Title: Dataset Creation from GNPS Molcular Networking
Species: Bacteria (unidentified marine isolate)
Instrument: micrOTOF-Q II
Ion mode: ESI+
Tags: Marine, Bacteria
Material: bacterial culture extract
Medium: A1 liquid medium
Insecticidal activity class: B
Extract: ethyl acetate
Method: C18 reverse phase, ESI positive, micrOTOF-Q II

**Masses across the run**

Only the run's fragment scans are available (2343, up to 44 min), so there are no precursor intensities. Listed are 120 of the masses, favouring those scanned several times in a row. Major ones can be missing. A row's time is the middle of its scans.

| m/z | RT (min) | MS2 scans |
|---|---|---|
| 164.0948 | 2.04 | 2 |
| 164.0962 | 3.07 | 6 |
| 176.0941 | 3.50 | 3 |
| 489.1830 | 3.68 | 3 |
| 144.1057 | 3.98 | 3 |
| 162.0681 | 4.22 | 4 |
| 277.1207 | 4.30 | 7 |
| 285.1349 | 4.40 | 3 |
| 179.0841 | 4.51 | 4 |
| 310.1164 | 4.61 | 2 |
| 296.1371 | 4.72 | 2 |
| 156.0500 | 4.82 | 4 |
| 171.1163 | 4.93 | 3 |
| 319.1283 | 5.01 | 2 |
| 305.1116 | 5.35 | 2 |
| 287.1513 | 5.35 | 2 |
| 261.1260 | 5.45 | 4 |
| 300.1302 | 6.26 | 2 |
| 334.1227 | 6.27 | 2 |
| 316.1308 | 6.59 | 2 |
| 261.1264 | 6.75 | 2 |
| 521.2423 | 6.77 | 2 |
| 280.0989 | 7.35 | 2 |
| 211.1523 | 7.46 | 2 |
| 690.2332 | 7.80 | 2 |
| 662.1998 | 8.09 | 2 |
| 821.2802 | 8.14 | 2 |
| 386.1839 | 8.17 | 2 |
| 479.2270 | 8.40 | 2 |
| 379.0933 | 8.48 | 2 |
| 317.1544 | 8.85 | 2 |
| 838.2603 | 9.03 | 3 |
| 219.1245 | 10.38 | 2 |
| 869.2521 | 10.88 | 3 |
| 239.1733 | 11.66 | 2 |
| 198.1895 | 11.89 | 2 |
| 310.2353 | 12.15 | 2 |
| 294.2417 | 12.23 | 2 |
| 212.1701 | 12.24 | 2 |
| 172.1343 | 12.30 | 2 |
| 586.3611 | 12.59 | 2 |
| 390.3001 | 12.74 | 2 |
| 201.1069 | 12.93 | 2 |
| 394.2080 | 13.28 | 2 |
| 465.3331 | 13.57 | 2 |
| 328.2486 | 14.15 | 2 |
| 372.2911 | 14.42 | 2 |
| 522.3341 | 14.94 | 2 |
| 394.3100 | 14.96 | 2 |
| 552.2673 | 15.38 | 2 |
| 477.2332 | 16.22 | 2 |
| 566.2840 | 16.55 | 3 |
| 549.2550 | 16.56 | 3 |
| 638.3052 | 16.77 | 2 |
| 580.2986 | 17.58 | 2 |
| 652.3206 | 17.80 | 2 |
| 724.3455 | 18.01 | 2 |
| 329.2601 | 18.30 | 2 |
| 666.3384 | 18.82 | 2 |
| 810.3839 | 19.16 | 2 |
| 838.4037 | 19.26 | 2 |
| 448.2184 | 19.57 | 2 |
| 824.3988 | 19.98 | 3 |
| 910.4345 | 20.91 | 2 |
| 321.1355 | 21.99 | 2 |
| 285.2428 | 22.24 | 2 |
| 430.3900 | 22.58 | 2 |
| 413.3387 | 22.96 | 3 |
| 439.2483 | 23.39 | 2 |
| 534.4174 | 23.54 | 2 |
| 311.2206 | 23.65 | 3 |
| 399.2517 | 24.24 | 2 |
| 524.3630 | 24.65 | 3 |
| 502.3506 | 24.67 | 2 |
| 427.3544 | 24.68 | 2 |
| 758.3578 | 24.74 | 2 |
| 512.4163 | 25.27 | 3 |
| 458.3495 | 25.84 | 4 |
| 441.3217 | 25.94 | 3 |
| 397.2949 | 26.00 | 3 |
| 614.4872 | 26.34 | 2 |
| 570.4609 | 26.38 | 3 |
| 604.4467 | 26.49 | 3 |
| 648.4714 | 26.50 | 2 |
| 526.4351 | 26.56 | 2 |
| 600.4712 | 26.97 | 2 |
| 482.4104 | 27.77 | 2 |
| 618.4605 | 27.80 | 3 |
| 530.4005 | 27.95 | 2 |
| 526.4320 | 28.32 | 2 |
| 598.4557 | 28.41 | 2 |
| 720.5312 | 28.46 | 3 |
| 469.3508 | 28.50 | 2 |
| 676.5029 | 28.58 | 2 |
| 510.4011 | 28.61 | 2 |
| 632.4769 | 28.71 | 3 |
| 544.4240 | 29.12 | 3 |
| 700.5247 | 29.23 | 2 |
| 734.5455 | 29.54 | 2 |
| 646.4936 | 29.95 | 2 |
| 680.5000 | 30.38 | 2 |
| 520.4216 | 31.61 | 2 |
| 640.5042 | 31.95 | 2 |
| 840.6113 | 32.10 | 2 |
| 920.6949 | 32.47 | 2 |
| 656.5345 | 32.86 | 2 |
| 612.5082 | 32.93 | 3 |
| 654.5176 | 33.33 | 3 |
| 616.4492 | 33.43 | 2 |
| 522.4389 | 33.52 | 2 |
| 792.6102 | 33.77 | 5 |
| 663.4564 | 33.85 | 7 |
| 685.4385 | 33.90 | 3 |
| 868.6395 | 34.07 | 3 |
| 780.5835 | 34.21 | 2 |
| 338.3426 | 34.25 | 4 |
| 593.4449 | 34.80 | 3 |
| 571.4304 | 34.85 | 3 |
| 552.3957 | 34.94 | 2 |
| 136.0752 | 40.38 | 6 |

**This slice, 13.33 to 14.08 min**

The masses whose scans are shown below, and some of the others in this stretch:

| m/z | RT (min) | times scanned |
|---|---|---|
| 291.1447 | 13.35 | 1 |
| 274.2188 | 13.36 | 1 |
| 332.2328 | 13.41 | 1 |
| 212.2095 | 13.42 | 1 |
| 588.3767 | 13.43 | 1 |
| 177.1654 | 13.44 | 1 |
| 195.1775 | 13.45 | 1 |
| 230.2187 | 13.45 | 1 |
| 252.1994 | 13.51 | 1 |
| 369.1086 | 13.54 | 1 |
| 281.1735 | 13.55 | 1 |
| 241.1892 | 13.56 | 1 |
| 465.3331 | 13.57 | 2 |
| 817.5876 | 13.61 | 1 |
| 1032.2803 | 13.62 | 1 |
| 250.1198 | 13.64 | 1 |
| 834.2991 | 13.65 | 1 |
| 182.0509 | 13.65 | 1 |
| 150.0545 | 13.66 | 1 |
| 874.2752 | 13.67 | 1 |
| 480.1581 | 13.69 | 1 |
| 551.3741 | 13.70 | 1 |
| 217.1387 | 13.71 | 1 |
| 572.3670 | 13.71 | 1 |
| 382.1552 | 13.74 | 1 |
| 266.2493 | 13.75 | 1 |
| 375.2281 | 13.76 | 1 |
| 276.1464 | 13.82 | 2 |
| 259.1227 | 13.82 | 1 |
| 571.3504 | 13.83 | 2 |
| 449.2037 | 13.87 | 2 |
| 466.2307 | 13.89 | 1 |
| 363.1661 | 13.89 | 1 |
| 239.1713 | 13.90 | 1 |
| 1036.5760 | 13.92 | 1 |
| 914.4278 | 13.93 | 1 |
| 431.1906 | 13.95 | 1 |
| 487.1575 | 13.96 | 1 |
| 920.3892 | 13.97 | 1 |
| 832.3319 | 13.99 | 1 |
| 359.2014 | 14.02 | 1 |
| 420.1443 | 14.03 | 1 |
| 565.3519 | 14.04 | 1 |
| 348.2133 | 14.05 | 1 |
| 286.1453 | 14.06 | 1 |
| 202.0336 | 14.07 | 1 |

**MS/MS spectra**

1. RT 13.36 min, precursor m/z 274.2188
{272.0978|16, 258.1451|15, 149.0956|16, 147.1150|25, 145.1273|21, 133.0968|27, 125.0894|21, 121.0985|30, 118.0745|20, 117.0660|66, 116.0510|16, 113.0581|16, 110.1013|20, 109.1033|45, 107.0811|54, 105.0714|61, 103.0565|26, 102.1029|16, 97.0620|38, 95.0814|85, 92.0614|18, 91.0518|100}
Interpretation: Unknown.

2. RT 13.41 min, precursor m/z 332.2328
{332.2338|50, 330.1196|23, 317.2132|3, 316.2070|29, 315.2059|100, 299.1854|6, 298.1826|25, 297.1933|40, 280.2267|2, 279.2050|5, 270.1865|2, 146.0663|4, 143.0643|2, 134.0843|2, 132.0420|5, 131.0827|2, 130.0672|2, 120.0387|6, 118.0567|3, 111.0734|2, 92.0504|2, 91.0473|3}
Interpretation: Mass differences fit NH3 to 315.2059, H2O + NH3 to 297.1933. Tentative formulas, best first: C19H30N3O2+, score 0.84. Top candidate: [M+H]+ of C19H29N3O2. If C19H30N3O2+: peaks explained: 315.2059 C19H27N2O2+, 297.1933 C19H25N2O+, 279.2050 C16H27N2O2+, 132.0420 C8H6NO+.

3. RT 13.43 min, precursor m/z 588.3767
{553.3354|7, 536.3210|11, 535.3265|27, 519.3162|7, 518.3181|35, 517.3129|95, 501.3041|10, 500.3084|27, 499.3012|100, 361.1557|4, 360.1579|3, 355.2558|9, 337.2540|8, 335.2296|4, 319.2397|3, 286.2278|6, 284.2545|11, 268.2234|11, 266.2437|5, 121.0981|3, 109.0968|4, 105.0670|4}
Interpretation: Ion formula probably C30H54NO10+.
Annotated peaks: m/z 553.3354 C30H49O9+ | m/z 536.3210 C29H46NO8+ | m/z 535.3265 C30H47O8+ | m/z 517.3129 C30H45O7+ | m/z 499.3012 C30H43O6+ | m/z 337.2540 C17H37O6+ | m/z 284.2545 C17H34NO2+ | m/z 268.2234 C16H30NO2+ | m/z 266.2437 C17H32NO+

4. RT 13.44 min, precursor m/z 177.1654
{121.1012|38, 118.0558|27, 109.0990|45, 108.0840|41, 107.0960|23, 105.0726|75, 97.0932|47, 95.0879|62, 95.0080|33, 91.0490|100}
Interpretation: Mass differences fit C4H8 to 121.1012. By mass alone: 121.1012 C9H13+.

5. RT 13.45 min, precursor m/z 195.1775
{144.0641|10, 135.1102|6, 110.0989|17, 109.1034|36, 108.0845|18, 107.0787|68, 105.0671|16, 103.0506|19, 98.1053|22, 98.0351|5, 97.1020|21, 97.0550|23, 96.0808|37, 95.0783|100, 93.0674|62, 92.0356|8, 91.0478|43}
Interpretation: By mass alone: 135.1102 C5H15N2O2+.

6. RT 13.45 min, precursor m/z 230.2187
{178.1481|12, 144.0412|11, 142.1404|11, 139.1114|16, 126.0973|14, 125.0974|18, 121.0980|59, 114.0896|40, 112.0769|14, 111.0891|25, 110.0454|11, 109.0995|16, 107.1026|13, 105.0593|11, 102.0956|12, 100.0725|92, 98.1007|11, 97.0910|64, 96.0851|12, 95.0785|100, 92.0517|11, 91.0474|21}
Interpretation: Unassigned.

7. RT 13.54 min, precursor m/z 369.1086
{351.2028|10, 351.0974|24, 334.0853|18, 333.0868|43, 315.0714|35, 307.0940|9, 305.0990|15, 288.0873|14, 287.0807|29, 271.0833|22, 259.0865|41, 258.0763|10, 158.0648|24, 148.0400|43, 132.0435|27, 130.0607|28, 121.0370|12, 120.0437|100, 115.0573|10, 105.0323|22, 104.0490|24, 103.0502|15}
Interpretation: Ion formula probably C19H17N2O6+.
Annotated peaks: m/z 351.0974 C19H15N2O5+ | m/z 333.0868 C19H13N2O4+ | m/z 288.0873 C15H14NO5+ | m/z 287.0807 C18H11N2O2+ | m/z 271.0833 C18H11N2O+ | m/z 259.0865 C17H11N2O+ | m/z 258.0763 C14H12NO4+ | m/z 148.0400 C8H6NO2+ | m/z 132.0435 C8H6NO+ | m/z 120.0437 C7H6NO+ | m/z 105.0323 C7H5O+ | m/z 104.0490 C7H6N+ | m/z 103.0502 C3H7N2O2+
Possible structures for C19H16N2O6 [M+H]+ (probability): CCc1cc(-c2n[nH]c(C(=O)O)c2-c2ccc3c(c2)OCO3)c(O)cc1O, p=0.20 | O=C(O)COc1ccc(-c2n[nH]cc2-c2ccc3c(c2)OCCO3)c(O)c1, p=0.04 | other, p=0.76

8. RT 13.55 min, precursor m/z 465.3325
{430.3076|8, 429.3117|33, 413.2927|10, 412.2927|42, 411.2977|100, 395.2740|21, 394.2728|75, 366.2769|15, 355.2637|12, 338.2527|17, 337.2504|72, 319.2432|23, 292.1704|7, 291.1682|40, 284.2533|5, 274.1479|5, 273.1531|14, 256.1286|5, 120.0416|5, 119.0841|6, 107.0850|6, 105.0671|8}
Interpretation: Likely formula C26H44N2O5 ([M+H]+, ion C26H45N2O5+).
Annotated peaks: m/z 429.3117 C26H41N2O3+ | m/z 411.2977 C26H39N2O2+ | m/z 394.2728 C26H36NO2+ | m/z 366.2769 C25H36NO+ | m/z 355.2637 C24H35O2+ | m/z 291.1682 C16H23N2O3+ | m/z 119.0841 C9H11+ | m/z 107.0850 C8H11+ | m/z 105.0671 C3H9N2O2+
Possible structures for C26H44N2O5 [M+H]+ (probability): CC(CCC(=O)NCC(N)=O)C1CCC2C3C(O)CC4CC(O)CCC4(C)C3CC(O)C12C (in silico), p=0.16 | other, p=0.84

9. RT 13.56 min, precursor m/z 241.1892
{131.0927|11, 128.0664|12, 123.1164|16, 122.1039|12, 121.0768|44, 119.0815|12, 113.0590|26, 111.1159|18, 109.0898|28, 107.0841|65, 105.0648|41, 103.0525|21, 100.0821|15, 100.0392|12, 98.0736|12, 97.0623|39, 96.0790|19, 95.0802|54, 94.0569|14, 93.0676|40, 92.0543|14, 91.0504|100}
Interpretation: By mass alone: 111.1159 C8H15+.

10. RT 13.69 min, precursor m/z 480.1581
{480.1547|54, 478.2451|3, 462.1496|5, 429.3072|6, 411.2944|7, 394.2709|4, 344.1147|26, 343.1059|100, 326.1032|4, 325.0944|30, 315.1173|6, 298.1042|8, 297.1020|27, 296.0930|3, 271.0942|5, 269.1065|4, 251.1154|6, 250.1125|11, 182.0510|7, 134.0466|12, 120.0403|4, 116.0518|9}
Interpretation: Tentative formulas, best first: C25H26N3O5S+, score 0.17.

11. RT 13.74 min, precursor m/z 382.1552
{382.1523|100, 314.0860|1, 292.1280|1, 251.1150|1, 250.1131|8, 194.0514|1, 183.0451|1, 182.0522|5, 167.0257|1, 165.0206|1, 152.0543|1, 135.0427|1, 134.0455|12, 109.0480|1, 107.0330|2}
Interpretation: Likely CSc1nc(NCC=C(C)C)c2ncn(C3OC(CO)C(O)C3O)c2n1 (C16H23N5O4S, [M+H]+).
Annotated peaks: m/z 382.1523 C16H24N5O4S+ (precursor) | m/z 250.1131 C11H16N5S+ (*n1cnc2c(NCC=C(C)C)nc(SC)nc21) | m/z 167.0257 C7H7N2OS+ | m/z 152.0543 C5H6N5O+ | m/z 135.0427 C8H7O2+ | m/z 109.0480 C3H9O4+
Possible structures for C16H23N5O4S [M+H]+ (probability): CSc1nc(NCC=C(C)C)c2ncn(C3OC(CO)C(O)C3O)c2n1, p=0.73 | other, p=0.27

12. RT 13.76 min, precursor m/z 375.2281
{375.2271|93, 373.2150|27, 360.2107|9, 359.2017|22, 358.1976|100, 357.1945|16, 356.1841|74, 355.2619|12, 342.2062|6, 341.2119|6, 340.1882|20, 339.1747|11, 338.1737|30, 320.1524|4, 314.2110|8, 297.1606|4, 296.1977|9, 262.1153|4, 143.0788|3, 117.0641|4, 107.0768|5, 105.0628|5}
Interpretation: Ion formula probably C21H31N2O4+.

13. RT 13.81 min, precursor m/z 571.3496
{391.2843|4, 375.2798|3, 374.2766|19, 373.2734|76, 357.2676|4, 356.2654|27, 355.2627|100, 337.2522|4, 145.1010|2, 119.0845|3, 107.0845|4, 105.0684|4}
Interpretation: Composition C30H51O10+; not identified further. Much of the strong signal is not assigned to this ion.

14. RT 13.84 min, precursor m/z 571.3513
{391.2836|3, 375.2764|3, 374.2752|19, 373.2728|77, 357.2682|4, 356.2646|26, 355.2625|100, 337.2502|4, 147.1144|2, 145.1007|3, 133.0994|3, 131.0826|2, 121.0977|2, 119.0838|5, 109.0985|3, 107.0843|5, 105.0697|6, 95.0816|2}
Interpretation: Composition C30H51O10+; not identified further. Much of the strong signal is not assigned to this ion.

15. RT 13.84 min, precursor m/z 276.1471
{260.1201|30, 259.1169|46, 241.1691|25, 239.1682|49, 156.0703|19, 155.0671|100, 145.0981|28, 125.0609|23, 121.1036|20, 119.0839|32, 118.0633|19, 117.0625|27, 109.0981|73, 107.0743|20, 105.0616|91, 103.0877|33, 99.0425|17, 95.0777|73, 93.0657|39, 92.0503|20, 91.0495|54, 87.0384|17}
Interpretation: Mass differences fit NH3 to 259.1169. By mass alone: 125.0609 C7H9O2+, 103.0877 C4H11N2O+.

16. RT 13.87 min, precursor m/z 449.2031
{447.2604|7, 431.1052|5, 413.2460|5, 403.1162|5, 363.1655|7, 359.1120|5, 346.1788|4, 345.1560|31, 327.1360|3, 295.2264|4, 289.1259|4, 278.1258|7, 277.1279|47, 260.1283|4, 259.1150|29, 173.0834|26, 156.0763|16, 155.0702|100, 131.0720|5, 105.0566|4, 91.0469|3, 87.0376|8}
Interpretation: Likely formula C20H32O11 ([M+H]+, ion C20H33O11+).
Annotated peaks: m/z 363.1655 C16H27O9+ | m/z 345.1560 C16H25O8+ | m/z 277.1279 C12H21O7+ | m/z 259.1150 C12H19O6+ | m/z 155.0702 C8H11O3+
Possible structures for C20H32O11 [M+H]+ (probability): CC(O)CC(=O)OC(C)CC(=O)OC(C)CC(=O)OC(C)CC(=O)OC(C)CC(=O)O, p=0.38 | CCC(O)C(=O)OC(CC)C(=O)OC(CC)C(=O)OC(CC)C(=O)OC(CC)C(=O)O, p=0.07 | other, p=0.55

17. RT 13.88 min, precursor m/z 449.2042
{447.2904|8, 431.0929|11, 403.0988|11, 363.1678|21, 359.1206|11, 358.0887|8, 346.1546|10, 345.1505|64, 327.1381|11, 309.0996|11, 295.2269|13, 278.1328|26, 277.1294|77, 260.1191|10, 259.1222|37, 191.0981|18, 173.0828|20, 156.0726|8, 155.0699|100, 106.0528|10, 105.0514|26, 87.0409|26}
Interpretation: Likely formula C20H32O11 ([M+H]+, ion C20H33O11+). A better scan would help confirm this.
Annotated peaks: m/z 345.1505 C16H25O8+ | m/z 277.1294 C12H21O7+ | m/z 155.0699 C8H11O3+
Possible structures for C20H32O11 [M+H]+ (probability): CC(O)CC(=O)OC(C)CC(=O)OC(C)CC(=O)OC(C)CC(=O)OC(C)CC(=O)O, p=0.24 | CCC(O)C(=O)OC(CC)C(=O)OC(CC)C(=O)OC(CC)C(=O)OC(CC)C(=O)O, p=0.04 | other, p=0.72

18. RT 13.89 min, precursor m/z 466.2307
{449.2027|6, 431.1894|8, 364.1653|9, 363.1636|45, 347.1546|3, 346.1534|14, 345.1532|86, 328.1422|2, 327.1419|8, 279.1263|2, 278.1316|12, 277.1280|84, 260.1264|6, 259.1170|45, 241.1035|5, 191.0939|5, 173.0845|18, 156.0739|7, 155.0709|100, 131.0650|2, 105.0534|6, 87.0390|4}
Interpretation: Appears at about the same time as scan 16, and together they fit one molecule, C20H32O11, as [M+H]+ there and [M+NH4]+ here. That would make the ion C20H36NO11+.
Annotated peaks: m/z 449.2027 C20H33O11+ | m/z 431.1894 C20H31O10+ | m/z 363.1636 C16H27O9+ | m/z 345.1532 C16H25O8+ | m/z 277.1280 C12H21O7+ | m/z 259.1170 C12H19O6+ | m/z 241.1035 C12H17O5+ | m/z 155.0709 C8H11O3+ | m/z 105.0534 C4H9O3+
Possible structures for C20H32O11 [M+NH4]+ (probability): CC(O)CC(=O)OC(C)CC(=O)OC(C)CC(=O)OC(C)CC(=O)OC(C)CC(=O)O, p=0.38 | other, p=0.62

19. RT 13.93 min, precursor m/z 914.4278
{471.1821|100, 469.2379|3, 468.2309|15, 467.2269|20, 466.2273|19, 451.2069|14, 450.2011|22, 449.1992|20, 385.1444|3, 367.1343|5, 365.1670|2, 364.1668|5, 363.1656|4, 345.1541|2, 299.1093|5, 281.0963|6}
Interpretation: Appears at about the same time as scan 16, and the two masses fit one molecule, C20H32O11, as [M+H]+ there and [2M+NH4]+ here. The ion is then C40H68NO22+.
Annotated peaks: m/z 467.2269 C24H35O9+ | m/z 466.2273 C20H36NO11+ | m/z 450.2011 C30H28NO3+ | m/z 449.1992 C20H33O11+ | m/z 364.1668 C26H22NO+ | m/z 299.1093 C14H19O7+ | m/z 281.0963 C21H13O+

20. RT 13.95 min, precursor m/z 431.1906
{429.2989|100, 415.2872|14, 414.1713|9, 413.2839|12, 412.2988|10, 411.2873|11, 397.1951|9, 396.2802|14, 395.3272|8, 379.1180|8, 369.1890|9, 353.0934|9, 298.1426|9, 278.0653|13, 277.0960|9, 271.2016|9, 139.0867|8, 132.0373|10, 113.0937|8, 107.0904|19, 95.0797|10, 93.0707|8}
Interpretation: Ion formula probably C20H31O10+. Another ion of the same compound would help confirm this. Much of the strong signal is not assigned to this ion.

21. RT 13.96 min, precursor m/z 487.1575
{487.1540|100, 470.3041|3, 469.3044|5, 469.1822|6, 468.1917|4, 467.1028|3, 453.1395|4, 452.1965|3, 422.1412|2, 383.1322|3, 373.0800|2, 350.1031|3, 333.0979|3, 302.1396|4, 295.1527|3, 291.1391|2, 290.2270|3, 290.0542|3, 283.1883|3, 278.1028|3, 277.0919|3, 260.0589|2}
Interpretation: Ion formula probably C20H32KO11+. Another ion of the same compound would help confirm this.

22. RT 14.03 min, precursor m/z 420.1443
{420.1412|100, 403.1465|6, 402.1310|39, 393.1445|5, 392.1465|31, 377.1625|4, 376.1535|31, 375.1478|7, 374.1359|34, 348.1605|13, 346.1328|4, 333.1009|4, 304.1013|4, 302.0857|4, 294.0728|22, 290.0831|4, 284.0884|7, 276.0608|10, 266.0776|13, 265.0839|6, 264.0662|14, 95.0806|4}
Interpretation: Likely formula C24H21NO6 ([M+H]+, ion C24H22NO6+).
Annotated peaks: m/z 402.1310 C24H20NO5+ | m/z 392.1465 C23H22NO5+ | m/z 376.1535 C23H22NO4+ | m/z 374.1359 C23H20NO4+ | m/z 348.1605 C22H22NO3+ | m/z 294.0728 C17H12NO4+ | m/z 290.0831 C18H12NO3+ | m/z 284.0884 C16H14NO4+ | m/z 265.0839 C17H13O3+ | m/z 264.0662 C16H10NO3+
Possible structures for C24H21NO6 [M+H]+ (probability): Jadomycin, CCC(C)C1C(=O)OC2c3cc(C)cc(O)c3C3=C(C(=O)c4c(O)cccc4C3=O)N21, p=0.14 | other, p=0.86

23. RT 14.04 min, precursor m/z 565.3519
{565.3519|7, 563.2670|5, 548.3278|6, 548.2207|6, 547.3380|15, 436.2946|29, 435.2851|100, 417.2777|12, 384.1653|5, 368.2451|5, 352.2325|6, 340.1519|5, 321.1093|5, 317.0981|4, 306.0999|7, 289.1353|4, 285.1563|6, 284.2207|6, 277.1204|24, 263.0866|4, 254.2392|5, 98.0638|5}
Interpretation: Mass differences fit H2O to 547.3380. Tentative formulas, best first: C30H49N2O8+, score 0.35; C36H45N4O2+, score 0.18.

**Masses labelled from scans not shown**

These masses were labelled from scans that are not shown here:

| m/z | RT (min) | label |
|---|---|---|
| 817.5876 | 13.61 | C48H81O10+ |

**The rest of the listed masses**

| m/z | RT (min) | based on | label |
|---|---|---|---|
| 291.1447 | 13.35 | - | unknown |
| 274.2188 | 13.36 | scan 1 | unknown |
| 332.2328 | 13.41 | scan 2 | unknown |
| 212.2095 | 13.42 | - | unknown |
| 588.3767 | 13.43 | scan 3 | tentatively C30H54NO10+ |
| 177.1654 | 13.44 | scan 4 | unknown |
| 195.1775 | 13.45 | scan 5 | unknown |
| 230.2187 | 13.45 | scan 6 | unknown |
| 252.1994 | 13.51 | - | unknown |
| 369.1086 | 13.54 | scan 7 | tentatively C19H17N2O6+ |
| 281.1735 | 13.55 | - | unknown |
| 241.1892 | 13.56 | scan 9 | unknown |
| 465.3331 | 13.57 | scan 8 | probably C26H44N2O5 [M+H]+ |
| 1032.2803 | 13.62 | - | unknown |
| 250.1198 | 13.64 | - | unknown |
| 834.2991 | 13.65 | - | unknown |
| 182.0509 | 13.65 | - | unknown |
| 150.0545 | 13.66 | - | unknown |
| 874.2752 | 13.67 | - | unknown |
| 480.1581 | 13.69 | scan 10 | unknown |
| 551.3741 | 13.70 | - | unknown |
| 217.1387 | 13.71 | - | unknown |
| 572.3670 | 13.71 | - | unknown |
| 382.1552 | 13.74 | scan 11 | likely CSc1nc(NCC=C(C)C)c2ncn(C3OC(CO)C(O)C3O)c2n1, C16H23N5O4S [M+H]+ |
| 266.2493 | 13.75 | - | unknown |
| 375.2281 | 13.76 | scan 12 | tentatively C21H31N2O4+ |
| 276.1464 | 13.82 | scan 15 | unknown |
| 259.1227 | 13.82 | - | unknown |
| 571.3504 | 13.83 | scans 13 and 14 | probably C30H51O10+ (the spectrum may be mixed) |
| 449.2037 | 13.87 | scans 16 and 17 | probably C20H32O11 [M+H]+ |
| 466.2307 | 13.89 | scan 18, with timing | probably [M+NH4]+ of the molecule that gives 449.2037 (C20H32O11) |
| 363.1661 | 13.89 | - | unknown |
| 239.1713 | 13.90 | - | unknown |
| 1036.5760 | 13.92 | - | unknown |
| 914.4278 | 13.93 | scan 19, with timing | probably [2M+NH4]+ of the molecule that gives 449.2037 (C20H32O11) |
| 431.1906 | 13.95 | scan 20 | tentatively C20H31O10+ (the spectrum may be mixed) |
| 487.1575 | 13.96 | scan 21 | tentatively C20H32KO11+ |
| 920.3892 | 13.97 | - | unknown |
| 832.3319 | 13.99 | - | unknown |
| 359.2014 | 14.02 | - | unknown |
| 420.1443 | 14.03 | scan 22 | probably C24H21NO6 [M+H]+ |
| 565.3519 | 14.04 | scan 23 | unknown |
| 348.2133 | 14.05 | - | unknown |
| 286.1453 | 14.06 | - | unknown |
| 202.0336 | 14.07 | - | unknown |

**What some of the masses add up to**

- At 13.87 min, 3 masses probably come from one molecule, C20H32O11: 449.2037 [M+H]+, 466.2307 [M+NH4]+ and 914.4278 [2M+NH4]+.